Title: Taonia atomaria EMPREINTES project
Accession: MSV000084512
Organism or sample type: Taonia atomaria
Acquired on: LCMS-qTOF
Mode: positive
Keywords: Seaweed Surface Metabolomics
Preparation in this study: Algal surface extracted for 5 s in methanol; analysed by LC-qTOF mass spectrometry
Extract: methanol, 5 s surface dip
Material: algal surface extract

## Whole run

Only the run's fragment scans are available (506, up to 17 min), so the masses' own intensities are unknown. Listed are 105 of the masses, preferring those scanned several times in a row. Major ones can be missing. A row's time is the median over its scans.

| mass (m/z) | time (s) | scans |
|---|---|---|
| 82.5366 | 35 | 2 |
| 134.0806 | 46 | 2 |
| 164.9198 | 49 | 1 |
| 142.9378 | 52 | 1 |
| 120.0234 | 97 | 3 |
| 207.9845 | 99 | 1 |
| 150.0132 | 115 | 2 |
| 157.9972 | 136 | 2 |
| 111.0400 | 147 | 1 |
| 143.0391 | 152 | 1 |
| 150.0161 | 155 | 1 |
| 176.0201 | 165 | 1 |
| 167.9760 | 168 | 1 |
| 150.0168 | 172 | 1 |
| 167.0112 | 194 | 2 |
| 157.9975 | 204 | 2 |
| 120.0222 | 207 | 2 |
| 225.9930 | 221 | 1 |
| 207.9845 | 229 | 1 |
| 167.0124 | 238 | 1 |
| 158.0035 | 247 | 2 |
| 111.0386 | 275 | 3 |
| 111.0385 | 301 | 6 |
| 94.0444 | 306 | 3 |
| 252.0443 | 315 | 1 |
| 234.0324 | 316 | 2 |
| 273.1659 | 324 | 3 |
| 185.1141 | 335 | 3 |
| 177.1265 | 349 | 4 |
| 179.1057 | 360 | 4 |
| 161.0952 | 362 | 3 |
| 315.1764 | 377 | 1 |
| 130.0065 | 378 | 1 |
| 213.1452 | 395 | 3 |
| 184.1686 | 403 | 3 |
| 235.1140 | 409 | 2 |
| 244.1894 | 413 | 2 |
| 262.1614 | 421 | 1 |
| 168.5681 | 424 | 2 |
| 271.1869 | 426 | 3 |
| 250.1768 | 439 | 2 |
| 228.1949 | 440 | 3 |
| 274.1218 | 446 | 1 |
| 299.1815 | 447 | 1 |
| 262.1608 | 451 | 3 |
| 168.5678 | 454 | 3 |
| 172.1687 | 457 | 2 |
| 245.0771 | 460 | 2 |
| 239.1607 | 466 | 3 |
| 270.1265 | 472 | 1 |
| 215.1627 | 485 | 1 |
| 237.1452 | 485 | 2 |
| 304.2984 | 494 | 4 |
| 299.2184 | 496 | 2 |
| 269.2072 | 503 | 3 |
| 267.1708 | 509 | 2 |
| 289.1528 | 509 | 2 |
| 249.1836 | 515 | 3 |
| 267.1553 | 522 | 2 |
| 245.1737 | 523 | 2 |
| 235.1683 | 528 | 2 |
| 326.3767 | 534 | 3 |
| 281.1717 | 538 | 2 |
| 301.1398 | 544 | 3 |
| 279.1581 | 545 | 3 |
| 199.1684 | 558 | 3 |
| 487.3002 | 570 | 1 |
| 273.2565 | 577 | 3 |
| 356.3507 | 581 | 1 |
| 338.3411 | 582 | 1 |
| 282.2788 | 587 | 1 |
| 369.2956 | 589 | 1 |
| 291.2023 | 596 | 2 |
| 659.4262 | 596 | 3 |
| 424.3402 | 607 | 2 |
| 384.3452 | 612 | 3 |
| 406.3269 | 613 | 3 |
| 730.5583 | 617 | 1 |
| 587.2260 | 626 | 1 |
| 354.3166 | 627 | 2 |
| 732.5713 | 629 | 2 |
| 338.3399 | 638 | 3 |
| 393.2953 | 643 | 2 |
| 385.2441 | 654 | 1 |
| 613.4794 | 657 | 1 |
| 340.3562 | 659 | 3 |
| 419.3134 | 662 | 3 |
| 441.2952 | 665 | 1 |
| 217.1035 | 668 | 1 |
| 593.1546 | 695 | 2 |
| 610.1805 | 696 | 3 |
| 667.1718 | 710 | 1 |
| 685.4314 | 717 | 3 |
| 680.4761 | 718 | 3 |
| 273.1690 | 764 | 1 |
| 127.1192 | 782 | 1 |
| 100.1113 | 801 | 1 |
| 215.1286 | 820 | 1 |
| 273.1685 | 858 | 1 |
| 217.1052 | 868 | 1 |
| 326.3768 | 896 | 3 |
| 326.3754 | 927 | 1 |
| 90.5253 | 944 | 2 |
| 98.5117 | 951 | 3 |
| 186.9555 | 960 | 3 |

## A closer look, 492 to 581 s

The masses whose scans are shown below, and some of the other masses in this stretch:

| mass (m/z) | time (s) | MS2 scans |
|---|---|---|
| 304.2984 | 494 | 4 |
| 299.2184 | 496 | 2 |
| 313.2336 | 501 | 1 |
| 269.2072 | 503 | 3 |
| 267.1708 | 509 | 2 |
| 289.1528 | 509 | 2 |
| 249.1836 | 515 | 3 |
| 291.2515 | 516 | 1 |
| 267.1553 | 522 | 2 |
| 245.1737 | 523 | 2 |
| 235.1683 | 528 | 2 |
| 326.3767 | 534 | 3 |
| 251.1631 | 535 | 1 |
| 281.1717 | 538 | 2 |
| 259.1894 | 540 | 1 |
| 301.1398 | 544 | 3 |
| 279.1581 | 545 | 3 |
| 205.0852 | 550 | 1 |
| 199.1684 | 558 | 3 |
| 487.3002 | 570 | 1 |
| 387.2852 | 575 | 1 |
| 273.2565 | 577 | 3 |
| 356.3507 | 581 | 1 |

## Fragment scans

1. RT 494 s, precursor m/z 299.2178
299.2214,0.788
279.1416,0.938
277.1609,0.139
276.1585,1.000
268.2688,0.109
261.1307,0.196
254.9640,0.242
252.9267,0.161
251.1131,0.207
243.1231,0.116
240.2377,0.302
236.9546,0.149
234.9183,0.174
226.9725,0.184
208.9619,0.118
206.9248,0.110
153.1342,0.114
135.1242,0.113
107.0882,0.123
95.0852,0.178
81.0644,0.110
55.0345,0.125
Fragments with one fitting formula: 95.0852 C7H11+.

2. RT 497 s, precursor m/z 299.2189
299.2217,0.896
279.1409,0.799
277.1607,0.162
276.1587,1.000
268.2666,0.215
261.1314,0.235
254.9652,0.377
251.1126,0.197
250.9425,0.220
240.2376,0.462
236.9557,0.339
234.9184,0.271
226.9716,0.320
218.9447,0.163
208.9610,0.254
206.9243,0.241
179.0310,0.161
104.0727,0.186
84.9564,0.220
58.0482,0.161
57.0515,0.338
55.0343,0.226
No confident match or formula.

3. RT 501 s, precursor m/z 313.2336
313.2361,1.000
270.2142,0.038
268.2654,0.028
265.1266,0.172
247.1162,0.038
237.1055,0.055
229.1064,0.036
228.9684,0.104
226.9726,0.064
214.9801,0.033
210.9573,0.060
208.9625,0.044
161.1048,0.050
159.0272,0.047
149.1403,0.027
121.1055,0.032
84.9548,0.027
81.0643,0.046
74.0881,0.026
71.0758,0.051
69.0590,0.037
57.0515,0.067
Fragments with one fitting formula: 149.1403 C5H17N4O+.

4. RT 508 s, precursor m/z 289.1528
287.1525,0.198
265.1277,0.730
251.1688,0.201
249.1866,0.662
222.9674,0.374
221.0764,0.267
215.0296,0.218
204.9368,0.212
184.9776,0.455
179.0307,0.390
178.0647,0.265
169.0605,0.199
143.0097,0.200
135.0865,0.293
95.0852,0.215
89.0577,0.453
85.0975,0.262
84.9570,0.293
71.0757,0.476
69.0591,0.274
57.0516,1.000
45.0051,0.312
Ion formula C12H27NaO4P+; adduct and structure open. Another ion of the same compound would help confirm this. Some main peaks are unassigned, so the spectrum may be mixed.

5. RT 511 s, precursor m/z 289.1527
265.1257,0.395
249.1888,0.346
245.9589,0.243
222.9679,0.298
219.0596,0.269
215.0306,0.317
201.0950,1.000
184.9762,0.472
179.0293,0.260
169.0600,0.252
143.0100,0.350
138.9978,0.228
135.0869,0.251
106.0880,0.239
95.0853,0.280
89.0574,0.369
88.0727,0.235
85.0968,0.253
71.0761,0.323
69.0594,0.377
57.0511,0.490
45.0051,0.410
Ion formula C12H27NaO4P+; adduct and structure open. Another ion of the same compound would help confirm this. Some main peaks are unassigned, so the spectrum may be mixed.

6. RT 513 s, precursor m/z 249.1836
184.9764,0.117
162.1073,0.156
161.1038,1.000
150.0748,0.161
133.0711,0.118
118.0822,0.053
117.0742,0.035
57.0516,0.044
Ion formula probably C16H25O2+. This scan alone may not settle the call. Some main peaks are unassigned, so the spectrum may be mixed.

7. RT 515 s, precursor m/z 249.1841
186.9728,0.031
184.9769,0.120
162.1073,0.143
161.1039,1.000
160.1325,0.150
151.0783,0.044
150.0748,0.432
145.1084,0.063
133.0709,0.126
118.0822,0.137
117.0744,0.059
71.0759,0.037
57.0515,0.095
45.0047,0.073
Ion formula probably C16H25O2+. This scan alone may not settle the call. Some main peaks are unassigned, so the spectrum may be mixed.

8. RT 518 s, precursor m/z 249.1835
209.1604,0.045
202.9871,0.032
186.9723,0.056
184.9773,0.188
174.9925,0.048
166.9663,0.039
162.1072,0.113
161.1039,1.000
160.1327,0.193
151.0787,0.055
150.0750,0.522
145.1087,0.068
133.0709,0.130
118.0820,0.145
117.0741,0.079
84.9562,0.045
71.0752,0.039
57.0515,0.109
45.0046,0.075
Ion formula probably C16H25O2+. This scan alone may not settle the call. Some main peaks are unassigned, so the spectrum may be mixed.

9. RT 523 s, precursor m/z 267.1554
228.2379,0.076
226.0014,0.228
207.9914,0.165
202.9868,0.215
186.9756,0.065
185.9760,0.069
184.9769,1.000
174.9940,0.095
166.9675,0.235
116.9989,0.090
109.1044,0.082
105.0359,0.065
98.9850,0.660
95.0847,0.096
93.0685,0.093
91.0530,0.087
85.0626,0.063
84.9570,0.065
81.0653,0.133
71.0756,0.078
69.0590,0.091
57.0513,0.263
Ion formula C13H24NaO4+; adduct and structure open. Another ion of the same compound would help confirm this. Some main peaks are unassigned, so the spectrum may be mixed.

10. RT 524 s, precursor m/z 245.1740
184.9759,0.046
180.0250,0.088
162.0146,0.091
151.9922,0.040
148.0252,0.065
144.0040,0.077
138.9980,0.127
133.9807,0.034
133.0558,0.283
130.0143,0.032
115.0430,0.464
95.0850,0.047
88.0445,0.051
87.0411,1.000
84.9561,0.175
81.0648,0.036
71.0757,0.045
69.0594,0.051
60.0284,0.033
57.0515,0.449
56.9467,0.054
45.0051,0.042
Ion formula probably C13H25O4+. Some main peaks are unassigned, so the spectrum may be mixed.

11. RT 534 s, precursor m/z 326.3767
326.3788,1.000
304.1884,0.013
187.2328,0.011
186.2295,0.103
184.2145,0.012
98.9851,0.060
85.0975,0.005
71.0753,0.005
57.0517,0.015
Ion formula C22H48N+; adduct and structure open. This scan alone may not settle the call.

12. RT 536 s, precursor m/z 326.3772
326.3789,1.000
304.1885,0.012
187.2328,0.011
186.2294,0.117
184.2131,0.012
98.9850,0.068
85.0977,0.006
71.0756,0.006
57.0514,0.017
Ion formula probably C22H48N+. This scan alone may not settle the call.

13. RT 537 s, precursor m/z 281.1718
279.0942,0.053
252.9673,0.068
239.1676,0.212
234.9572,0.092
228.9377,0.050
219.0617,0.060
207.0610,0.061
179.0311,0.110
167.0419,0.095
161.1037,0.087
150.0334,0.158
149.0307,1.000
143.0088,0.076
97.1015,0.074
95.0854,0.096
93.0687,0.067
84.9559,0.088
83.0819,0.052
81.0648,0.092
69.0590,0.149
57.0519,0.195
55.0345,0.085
Ion formula probably C14H26NaO4+. Another ion of the same compound would help confirm this. Some main peaks are unassigned, so the spectrum may be mixed.

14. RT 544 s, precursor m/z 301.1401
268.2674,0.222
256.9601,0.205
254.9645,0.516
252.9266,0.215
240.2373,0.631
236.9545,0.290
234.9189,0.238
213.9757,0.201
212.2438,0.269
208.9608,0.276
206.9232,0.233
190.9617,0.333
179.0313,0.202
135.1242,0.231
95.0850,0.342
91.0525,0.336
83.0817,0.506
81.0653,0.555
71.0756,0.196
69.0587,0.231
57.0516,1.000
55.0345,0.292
Ion formula probably C16H22NaO4+. This scan alone may not settle the call. Some main peaks are unassigned, so the spectrum may be mixed.

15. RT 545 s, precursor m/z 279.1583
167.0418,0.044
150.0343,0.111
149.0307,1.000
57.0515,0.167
Ion C16H23O4+, likely [M+H]+ of C16H22O4; structure open. Some main peaks are unassigned, so the spectrum may be mixed.

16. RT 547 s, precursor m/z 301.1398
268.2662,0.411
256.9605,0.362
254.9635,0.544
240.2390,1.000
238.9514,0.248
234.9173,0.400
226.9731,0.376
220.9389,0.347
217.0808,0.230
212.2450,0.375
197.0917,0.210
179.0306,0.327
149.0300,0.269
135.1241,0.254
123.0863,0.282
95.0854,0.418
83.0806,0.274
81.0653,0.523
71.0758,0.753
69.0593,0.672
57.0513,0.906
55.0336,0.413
Elutes with scan 15, and together they fit one molecule, C16H22O4, as [M+H]+ there and [M+Na]+ here. So this ion is probably C16H22NaO4+.

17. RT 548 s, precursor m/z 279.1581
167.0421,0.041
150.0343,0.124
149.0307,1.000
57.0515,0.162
Ion formula probably C16H23O4+. This scan alone may not settle the call. Some main peaks are unassigned, so the spectrum may be mixed.

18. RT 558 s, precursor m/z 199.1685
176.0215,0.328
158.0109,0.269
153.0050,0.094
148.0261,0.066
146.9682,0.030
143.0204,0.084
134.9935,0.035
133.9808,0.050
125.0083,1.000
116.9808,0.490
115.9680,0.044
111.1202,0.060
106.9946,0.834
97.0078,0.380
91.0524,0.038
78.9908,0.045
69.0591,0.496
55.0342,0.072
Ion formula probably C12H23O2+. This scan alone may not settle the call. Some main peaks are unassigned, so the spectrum may be mixed.

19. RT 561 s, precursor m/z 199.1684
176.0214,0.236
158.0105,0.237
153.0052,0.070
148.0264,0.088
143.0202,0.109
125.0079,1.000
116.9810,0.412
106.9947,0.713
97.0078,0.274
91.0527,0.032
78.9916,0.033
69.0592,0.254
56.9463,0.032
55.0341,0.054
Ion formula probably C12H23O2+. This scan alone may not settle the call. Some main peaks are unassigned, so the spectrum may be mixed.

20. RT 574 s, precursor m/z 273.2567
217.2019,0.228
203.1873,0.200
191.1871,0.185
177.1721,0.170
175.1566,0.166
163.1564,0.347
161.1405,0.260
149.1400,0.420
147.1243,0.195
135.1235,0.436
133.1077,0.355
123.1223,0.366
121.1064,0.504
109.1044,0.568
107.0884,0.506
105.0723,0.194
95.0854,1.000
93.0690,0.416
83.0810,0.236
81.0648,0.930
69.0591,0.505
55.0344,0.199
Ion formula probably C20H33+. Some main peaks are unassigned, so the spectrum may be mixed.

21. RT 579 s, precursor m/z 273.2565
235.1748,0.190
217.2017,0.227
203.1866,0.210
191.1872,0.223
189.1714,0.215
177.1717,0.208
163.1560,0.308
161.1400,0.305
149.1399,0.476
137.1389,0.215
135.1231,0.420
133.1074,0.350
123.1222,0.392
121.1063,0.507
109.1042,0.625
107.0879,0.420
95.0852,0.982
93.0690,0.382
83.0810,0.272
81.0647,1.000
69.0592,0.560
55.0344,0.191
Ion formula probably C20H33+. Some main peaks are unassigned, so the spectrum may be mixed.

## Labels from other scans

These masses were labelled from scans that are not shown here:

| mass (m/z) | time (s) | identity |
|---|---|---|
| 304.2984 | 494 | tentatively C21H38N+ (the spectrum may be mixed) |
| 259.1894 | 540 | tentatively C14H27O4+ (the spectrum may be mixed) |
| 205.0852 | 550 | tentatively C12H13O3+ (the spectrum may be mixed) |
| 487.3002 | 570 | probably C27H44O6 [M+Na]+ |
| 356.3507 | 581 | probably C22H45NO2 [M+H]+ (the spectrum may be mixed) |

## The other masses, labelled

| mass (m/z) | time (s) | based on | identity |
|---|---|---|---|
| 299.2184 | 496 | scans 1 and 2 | no label |
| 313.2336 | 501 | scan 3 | no label |
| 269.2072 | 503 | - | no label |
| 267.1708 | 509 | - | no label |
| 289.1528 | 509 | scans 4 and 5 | probably C12H27NaO4P+ (the spectrum may be mixed) |
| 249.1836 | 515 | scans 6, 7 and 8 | tentatively C16H25O2+ (the spectrum may be mixed) |
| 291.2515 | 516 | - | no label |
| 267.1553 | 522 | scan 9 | probably C13H24NaO4+ (the spectrum may be mixed) |
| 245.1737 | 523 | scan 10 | tentatively C13H25O4+ (the spectrum may be mixed) |
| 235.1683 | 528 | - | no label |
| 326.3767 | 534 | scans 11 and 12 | probably C22H48N+ |
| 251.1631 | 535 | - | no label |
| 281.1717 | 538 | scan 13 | tentatively C14H26NaO4+ (the spectrum may be mixed) |
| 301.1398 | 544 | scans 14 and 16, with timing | probably [M+Na]+ of the molecule that gives 279.1581 (C16H22O4) |
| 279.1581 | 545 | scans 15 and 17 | probably C16H22O4 [M+H]+ (the spectrum may be mixed) |
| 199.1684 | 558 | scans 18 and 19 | tentatively C12H23O2+ (the spectrum may be mixed) |
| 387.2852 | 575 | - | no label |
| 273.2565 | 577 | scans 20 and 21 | tentatively C20H33+ (the spectrum may be mixed) |

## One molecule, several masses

- At 545 s, 2 masses probably come from one molecule, C16H22O4: 279.1581 [M+H]+ and 301.1398 [M+Na]+.